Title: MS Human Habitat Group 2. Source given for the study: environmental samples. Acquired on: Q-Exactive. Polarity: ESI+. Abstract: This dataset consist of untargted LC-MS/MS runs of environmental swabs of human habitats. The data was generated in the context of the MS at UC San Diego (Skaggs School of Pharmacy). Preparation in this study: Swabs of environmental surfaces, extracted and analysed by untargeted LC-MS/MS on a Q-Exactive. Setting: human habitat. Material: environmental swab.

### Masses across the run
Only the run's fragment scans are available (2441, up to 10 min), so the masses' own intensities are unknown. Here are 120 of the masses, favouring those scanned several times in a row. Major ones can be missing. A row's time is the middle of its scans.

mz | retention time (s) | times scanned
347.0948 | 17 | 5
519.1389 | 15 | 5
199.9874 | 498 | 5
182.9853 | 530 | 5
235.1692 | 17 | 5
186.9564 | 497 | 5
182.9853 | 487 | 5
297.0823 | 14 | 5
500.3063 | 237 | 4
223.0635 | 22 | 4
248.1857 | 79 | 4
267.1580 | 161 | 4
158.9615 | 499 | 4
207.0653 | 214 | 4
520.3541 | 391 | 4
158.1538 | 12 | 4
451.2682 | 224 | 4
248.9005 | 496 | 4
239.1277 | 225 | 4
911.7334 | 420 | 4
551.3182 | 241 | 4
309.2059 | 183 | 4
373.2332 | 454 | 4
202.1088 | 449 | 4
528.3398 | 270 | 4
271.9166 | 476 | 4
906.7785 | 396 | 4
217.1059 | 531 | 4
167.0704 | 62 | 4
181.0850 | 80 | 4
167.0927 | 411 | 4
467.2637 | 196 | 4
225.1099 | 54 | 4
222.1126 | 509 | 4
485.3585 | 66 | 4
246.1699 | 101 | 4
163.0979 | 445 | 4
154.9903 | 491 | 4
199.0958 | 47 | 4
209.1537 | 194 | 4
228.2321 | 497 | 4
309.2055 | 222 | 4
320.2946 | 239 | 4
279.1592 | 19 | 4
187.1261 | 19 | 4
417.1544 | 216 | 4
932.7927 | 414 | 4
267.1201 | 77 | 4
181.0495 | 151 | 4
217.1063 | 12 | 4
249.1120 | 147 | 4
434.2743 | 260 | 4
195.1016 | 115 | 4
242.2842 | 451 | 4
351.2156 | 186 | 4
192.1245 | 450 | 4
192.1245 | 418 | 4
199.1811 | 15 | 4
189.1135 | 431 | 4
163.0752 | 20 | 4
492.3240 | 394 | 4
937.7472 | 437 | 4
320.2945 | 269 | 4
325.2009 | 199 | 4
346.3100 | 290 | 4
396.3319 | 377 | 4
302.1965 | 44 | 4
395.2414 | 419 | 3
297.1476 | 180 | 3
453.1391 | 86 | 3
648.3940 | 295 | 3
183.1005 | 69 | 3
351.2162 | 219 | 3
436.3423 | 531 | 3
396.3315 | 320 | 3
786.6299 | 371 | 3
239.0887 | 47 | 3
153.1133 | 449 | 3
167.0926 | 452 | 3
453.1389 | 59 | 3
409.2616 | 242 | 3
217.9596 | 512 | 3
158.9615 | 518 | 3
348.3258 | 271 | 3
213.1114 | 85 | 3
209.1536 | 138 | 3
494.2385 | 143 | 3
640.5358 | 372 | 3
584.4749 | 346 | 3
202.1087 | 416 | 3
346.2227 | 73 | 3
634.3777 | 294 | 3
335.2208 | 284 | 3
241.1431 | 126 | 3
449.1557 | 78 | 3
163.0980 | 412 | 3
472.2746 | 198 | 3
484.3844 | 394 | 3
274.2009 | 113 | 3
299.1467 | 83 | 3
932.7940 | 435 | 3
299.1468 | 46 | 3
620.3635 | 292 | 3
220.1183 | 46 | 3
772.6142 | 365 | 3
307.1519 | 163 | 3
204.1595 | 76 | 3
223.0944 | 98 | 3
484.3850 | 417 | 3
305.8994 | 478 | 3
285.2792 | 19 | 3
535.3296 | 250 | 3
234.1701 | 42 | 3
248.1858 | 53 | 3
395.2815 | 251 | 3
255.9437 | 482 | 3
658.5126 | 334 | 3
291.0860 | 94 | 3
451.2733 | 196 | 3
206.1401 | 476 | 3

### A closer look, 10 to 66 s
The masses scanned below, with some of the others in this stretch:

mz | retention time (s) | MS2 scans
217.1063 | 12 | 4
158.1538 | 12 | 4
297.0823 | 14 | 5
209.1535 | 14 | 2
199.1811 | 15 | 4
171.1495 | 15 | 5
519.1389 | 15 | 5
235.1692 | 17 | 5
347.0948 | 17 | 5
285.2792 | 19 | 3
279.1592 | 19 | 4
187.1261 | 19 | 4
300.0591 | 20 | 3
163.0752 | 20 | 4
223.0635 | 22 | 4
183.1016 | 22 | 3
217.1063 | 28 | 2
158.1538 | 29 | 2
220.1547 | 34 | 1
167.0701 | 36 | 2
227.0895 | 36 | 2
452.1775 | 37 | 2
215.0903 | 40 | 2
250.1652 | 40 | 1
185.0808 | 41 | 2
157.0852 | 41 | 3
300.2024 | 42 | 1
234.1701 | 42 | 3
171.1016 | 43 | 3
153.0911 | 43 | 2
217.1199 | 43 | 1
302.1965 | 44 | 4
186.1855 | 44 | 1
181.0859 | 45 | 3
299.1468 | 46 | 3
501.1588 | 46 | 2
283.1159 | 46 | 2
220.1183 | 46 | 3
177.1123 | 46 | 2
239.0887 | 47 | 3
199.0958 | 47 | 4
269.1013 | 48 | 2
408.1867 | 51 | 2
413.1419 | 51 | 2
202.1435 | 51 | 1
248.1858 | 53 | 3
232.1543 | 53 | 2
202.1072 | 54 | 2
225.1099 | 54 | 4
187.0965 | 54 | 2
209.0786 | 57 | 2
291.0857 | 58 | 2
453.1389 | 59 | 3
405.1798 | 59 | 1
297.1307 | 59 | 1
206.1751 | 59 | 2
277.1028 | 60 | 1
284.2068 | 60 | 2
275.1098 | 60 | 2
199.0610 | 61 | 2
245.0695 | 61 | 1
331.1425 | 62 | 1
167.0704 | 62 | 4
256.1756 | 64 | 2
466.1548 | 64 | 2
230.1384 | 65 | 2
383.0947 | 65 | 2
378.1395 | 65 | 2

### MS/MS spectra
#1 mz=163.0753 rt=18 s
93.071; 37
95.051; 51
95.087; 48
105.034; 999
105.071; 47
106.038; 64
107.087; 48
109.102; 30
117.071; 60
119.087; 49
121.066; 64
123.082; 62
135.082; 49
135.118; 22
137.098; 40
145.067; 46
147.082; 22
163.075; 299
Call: Composition C10H11O2+; not identified further. A better scan would help confirm this. (p = 0.97).
Chance of each structure for C10H10O2 [M+H]+:
- Benzoylacetone, CC(=O)CC(=O)c1ccccc1 24%
- Allyl benzoate, C=CCOC(=O)c1ccccc1 6%
- something else 70%
Peaks:
- 105.034 = C7H5O+ loss of C3H6O
- 163.075 = C10H11O2+ (precursor)

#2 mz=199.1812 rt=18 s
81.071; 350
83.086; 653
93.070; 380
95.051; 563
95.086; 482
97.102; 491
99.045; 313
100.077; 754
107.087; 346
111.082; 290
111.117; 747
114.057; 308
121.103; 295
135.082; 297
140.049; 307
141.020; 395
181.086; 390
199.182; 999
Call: Tentative composition C11H23N2O+. This ion alone may not settle the call. Some main peaks are unassigned, so the spectrum may be mixed.

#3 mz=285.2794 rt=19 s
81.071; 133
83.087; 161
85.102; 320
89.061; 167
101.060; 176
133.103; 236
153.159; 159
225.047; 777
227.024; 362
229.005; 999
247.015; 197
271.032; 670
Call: Tentative composition C18H37O2+. Some main peaks are unassigned, so the spectrum may be mixed.

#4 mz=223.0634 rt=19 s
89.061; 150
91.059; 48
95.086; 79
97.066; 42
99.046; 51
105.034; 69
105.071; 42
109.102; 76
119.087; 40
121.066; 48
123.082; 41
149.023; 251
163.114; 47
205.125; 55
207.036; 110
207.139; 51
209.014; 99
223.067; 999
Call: Unassigned.

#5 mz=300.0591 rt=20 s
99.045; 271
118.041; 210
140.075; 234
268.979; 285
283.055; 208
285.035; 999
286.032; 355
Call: Likely siloxane background ion. A better scan would help confirm this. (p = 0.93)

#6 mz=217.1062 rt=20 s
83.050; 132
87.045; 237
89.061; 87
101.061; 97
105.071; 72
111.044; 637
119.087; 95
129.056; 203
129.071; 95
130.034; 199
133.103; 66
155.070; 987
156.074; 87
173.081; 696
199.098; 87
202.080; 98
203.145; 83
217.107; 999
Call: Tentative composition C9H14N4NaO+. This spectrum alone may not be enough to confirm it.

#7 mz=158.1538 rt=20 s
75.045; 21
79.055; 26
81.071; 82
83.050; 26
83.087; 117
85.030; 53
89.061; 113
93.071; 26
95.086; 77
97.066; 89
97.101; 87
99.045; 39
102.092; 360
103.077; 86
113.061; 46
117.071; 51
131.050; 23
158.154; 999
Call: Likely formula C9H19NO ([M+H]+, ion C9H20NO+). (p = 0.85).
Peaks:
- 79.055 = C6H7+
- 81.071 = C6H9+
- 95.086 = C7H11+
- 97.101 = C7H13+ loss of C2H7NO
- 102.092 = C5H12NO+ loss of C4H8
- 158.154 = C9H20NO+ (precursor)

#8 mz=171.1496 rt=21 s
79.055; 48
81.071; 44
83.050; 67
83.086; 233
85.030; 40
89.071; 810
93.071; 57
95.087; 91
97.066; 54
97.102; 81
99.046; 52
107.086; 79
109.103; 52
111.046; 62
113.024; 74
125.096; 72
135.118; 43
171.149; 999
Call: Likely formula C9H18N2O ([M+H]+, ion C9H19N2O+). (p = 0.88).
Chance of each structure for C9H18N2O [M+H]+:
- 3-Cyclohexyl-1,1-dimethylurea, CN(C)C(=O)NC1CCCCC1 24%
- 1-Cyclohexyl-3-ethylurea, CCNC(=O)NC1CCCCC1 5%
- something else 71%
Peaks:
- 83.086 = C6H11+ loss of C3H8N2O
- 89.071 = C3H9N2O+ loss of C6H10
- 97.102 = C7H13+ loss of C2H6N2O
- 107.086 = C8H11+
- 125.096 = C8H13O+ loss of CH6N2
- 171.149 = C9H19N2O+ (precursor)

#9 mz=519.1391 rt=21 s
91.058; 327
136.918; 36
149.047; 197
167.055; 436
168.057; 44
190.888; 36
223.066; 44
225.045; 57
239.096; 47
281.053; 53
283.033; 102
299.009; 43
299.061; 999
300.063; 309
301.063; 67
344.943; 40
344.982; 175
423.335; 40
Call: Likely siloxane background ion. (p = 0.95)

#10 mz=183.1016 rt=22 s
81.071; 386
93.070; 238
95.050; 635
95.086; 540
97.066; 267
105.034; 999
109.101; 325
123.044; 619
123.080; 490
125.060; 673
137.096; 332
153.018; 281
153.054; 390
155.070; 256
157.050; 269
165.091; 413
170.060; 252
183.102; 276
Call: Likely formula C10H14O3 ([M+H]+, ion C10H15O3+). (p = 0.84).
Peaks:
- 81.071 = C6H9+
- 93.070 = C7H9+ loss of C3H6O3
- 95.050 = C6H7O+ loss of C4H8O2
- 95.086 = C7H11+ loss of C3H4O3
- 105.034 = C7H5O+
- 109.101 = C8H13+ loss of C2H2O3
- 123.044 = C7H7O2+ loss of C3H8O
- 125.060 = C7H9O2+ loss of C3H6O
- 137.096 = C9H13O+ loss of CH2O2
- 153.054 = C8H9O3+ loss of C2H6
- 155.070 = C8H11O3+ loss of C2H4
- 165.091 = C10H13O2+ loss of H2O
- 183.102 = C10H15O3+ (precursor)

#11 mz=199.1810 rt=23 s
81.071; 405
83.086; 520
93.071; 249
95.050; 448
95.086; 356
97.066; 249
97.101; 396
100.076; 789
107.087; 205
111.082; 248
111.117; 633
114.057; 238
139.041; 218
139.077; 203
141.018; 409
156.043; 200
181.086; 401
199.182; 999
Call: Tentative composition C11H23N2O+. This ion alone may not settle the call.

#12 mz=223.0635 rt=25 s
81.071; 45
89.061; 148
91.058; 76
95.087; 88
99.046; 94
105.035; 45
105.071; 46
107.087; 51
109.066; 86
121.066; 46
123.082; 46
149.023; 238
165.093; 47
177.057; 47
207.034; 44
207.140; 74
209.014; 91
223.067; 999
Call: Unassigned.

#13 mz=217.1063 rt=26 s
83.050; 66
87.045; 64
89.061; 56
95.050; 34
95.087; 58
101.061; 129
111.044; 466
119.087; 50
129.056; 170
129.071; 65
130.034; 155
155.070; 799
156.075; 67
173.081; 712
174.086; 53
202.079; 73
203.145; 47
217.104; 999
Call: Fragments with one fitting formula: 111.044 C6H7O2+. Candidate ion formulas, none certain: C10H17O5+, score 0.19.

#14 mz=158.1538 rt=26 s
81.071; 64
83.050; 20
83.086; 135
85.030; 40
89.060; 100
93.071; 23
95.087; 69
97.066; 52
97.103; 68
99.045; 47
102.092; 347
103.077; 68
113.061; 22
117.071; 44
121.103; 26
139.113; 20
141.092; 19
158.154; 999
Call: Likely formula C9H19NO ([M+H]+, ion C9H20NO+).

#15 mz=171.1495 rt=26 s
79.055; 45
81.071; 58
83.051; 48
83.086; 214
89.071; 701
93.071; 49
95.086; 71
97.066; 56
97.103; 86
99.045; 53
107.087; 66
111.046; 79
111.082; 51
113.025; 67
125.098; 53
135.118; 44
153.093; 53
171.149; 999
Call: Likely formula C9H18N2O ([M+H]+, ion C9H19N2O+). (p = 0.87).
Chance of each structure for C9H18N2O [M+H]+:
- 3-Cyclohexyl-1,1-dimethylurea, CN(C)C(=O)NC1CCCCC1 24%
- 1-Cyclohexyl-3-ethylurea, CCNC(=O)NC1CCCCC1 5%
- something else 71%
Peaks:
- 83.086 = C6H11+ loss of C3H8N2O
- 89.071 = C3H9N2O+ loss of C6H10
- 95.086 = C7H11+ loss of C2H8N2O
- 171.149 = C9H19N2O+ (precursor)

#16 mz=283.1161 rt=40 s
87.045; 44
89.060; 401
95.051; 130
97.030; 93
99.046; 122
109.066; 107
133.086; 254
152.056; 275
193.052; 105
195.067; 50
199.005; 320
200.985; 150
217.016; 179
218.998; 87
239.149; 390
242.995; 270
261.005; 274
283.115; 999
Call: Fragments with one fitting formula: 133.086 C6H13O3+, 89.060 C4H9O2+. Often a marker: 133.086 (polyethylene glycol unit), 89.060 (polyethylene glycol unit); isomers are possible.

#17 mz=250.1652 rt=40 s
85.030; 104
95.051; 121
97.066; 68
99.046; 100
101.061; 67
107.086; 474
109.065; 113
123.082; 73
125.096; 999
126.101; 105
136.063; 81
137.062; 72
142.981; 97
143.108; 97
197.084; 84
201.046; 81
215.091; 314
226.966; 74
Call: Tentative composition C11H24NO5+. This ion alone may not settle the call. (p = 0.90).
Peaks:
- 107.086 = C8H11+
- 109.065 = C7H9O+
- 125.096 = C8H13O+

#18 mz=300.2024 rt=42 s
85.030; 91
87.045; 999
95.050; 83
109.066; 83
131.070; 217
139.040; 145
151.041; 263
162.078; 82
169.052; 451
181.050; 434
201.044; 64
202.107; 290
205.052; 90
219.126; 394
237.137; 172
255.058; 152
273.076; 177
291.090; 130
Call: Tentative composition C12H30NO7+. A better scan would help confirm this.

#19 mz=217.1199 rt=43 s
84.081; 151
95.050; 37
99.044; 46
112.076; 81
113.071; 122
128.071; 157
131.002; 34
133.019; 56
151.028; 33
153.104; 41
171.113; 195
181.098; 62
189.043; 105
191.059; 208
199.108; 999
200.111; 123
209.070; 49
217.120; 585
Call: Fragments with one fitting formula: 128.071 C6H10NO2+, 113.071 C5H9N2O+, 112.076 C6H10NO+, 84.081 C5H10N+. Often a marker: 84.081 (lysine or pipecolate immonium); isomers are possible.

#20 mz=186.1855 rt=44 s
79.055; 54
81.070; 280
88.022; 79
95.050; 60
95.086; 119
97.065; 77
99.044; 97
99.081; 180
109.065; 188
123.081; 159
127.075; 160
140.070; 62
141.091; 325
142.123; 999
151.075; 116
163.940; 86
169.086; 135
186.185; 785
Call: Fragments with one fitting formula: 142.123 C8H16NO+, 99.081 C6H11O+.

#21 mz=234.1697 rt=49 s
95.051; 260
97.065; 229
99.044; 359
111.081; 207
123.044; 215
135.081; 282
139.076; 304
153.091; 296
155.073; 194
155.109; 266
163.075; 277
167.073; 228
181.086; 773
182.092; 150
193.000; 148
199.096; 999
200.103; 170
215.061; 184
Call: Tentative composition C11H24NO4+. A better scan would help confirm this. Some main peaks are unassigned, so the spectrum may be mixed.

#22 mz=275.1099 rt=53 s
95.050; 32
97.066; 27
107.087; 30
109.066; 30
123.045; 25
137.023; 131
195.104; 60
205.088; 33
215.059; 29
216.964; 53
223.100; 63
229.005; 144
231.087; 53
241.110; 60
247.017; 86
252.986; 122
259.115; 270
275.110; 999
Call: Reads as calcium adduct ion (CaC10H23N2O2S+). (p = 0.50)

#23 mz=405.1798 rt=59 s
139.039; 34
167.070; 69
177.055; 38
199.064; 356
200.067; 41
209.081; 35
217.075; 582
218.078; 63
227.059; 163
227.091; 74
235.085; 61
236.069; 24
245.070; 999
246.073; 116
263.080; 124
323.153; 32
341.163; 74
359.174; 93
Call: Candidate ion formulas, none certain: C16H29N4O6S+, score 0.36.

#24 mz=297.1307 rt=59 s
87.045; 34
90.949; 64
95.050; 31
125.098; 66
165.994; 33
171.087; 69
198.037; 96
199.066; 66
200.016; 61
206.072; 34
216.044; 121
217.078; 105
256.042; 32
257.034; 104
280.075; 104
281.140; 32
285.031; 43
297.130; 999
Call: Fragments with one fitting formula: 171.087 C6H11N4O2+.

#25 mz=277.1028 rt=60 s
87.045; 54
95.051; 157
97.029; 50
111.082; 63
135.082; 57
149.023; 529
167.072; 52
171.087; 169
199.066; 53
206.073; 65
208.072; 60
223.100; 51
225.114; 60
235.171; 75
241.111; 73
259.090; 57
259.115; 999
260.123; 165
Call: Fragments with one fitting formula: 171.087 C6H11N4O2+, 97.029 C5H5O2+.

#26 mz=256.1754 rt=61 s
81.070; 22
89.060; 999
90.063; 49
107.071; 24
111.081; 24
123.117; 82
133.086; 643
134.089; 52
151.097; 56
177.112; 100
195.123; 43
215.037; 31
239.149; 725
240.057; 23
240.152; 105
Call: Likely pentaethylene glycol, OCCOCCOCCOCCOCCO (C10H22O6, [M+NH4]+). (p = 0.90). Likely class: Organooxygen compounds.
Chance of each structure for C10H22O6 [M+NH4]+:
- pentaethylene glycol, OCCOCCOCCOCCOCCO 90%
- something else 10%
Peaks:
- 89.060 = C4H9O2+ (piece *CCOCCO)
- 123.117 = C9H15+
- 133.086 = C6H13O3+ (piece *CCOCCOCCO)
- 151.097 = C6H15O4+ (piece *OCCOCCOCCO)
- 177.112 = C8H17O4+ (piece *CCOCCOCCOCCO)
- 195.123 = C8H19O5+ (piece *OCCOCCOCCOCCO)
- 239.149 = C10H23O6+ loss of NH3

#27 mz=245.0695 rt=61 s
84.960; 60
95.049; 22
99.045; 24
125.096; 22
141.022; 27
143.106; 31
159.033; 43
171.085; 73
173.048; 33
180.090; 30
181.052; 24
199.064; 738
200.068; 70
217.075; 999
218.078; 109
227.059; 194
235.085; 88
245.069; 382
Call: Likely metal adduct ion. (p = 0.85)

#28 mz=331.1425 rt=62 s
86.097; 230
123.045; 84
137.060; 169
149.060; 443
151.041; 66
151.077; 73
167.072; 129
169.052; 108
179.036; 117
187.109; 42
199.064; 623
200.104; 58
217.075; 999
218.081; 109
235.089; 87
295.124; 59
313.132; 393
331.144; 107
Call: Mass differences fit H2O to 313.132. Fragments with one fitting formula: 86.097 C5H12N+. Often a marker: 86.097 (leucine or isoleucine immonium); isomers are possible.

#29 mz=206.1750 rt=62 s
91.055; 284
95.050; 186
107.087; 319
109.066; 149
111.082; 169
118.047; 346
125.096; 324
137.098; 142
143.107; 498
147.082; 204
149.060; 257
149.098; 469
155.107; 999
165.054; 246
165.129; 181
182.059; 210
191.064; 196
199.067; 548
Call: Tentative composition C10H24NO3+. Some main peaks are unassigned, so the spectrum may be mixed.

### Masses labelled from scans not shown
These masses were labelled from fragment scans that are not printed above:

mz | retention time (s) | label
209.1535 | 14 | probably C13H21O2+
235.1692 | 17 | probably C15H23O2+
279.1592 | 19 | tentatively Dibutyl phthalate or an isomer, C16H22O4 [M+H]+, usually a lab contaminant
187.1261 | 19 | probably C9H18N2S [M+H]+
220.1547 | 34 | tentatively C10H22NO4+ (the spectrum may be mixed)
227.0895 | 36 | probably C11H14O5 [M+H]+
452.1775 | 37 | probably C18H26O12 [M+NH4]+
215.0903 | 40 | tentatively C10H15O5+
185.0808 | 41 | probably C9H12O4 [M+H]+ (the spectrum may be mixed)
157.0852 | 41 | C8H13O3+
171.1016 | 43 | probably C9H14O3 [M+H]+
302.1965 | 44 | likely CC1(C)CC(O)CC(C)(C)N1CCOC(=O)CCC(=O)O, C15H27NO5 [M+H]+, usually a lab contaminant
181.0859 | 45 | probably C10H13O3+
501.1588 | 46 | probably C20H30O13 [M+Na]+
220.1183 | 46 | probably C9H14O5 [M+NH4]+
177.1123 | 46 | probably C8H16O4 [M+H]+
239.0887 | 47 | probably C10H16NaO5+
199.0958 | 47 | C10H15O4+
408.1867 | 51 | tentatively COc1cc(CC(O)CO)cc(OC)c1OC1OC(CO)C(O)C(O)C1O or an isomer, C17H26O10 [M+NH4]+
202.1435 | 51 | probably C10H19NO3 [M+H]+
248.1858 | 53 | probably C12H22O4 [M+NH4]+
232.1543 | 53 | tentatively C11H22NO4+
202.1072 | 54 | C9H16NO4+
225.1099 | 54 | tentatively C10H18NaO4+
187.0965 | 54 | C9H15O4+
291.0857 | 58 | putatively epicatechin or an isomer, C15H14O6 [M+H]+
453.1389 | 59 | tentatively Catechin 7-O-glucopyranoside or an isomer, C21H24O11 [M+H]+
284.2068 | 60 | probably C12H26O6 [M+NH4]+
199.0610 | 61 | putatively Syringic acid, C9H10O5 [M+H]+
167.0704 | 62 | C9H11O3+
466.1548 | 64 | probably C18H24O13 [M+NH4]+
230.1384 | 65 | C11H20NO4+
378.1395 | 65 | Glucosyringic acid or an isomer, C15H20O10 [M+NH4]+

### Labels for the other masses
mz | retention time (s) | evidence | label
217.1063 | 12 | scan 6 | tentatively C9H14N4NaO+
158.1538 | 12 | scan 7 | probably C9H19NO [M+H]+
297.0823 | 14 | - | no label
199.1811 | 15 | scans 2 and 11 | tentatively C11H23N2O+ (the spectrum may be mixed)
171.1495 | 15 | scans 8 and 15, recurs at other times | probably C9H18N2O [M+H]+ (perhaps background, or a peak's tail)
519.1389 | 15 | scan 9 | probably a siloxane background ion
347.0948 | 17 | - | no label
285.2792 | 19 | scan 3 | tentatively C18H37O2+ (the spectrum may be mixed)
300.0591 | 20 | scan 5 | probably a siloxane background ion
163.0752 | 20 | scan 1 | probably C10H11O2+
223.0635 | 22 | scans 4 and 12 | no label
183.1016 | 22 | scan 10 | probably C10H14O3 [M+H]+
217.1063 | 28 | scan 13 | no label
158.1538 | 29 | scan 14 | probably C9H19NO [M+H]+
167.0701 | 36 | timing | probably [M+H-H2O]+ of the molecule that gives 185.0808 (C9H12O4)
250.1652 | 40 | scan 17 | tentatively C11H24NO5+
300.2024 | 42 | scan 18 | tentatively C12H30NO7+
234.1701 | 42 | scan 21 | tentatively C11H24NO4+ (the spectrum may be mixed)
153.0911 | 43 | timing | probably [M+H-H2O]+ of the molecule that gives 171.1016 (C9H14O3)
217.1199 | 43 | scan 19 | no label
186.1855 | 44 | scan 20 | no label
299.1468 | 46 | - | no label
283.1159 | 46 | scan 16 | no label
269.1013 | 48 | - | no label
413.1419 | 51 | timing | probably [M+Na]+ of the molecule that gives 408.1867 (tentatively COc1cc(CC(O)CO)cc(OC)c1OC1OC(CO)C(O)C(O)C1O or an isomer)
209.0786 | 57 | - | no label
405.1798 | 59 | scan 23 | no label
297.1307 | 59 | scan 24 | no label
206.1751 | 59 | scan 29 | tentatively C10H24NO3+ (the spectrum may be mixed)
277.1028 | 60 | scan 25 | no label
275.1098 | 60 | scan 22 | probably a calcium adduct ion
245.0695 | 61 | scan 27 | probably a metal adduct ion
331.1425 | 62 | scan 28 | no label
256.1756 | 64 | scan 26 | likely pentaethylene glycol, C10H22O6 [M+NH4]+, usually a lab contaminant
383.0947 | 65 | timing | probably [M+Na]+ of the molecule that gives 378.1395 (Glucosyringic acid or an isomer)

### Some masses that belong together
- At 41 s, 2 masses probably come from one molecule, C9H12O4: 185.0808 [M+H]+ and 167.0701 [M+H-H2O]+.
- At 43 s, 2 masses probably come from one molecule, C9H14O3: 171.1016 [M+H]+ and 153.0911 [M+H-H2O]+.
- At 51 s, 2 masses probably come from one molecule, tentatively COc1cc(CC(O)CO)cc(OC)c1OC1OC(CO)C(O)C(O)C1O or an isomer (C17H26O10): 408.1867 [M+NH4]+ and 413.1419 [M+Na]+.
- At 65 s, 2 masses probably come from one molecule, Glucosyringic acid or an isomer (C15H20O10): 378.1395 [M+NH4]+ and 383.0947 [M+Na]+.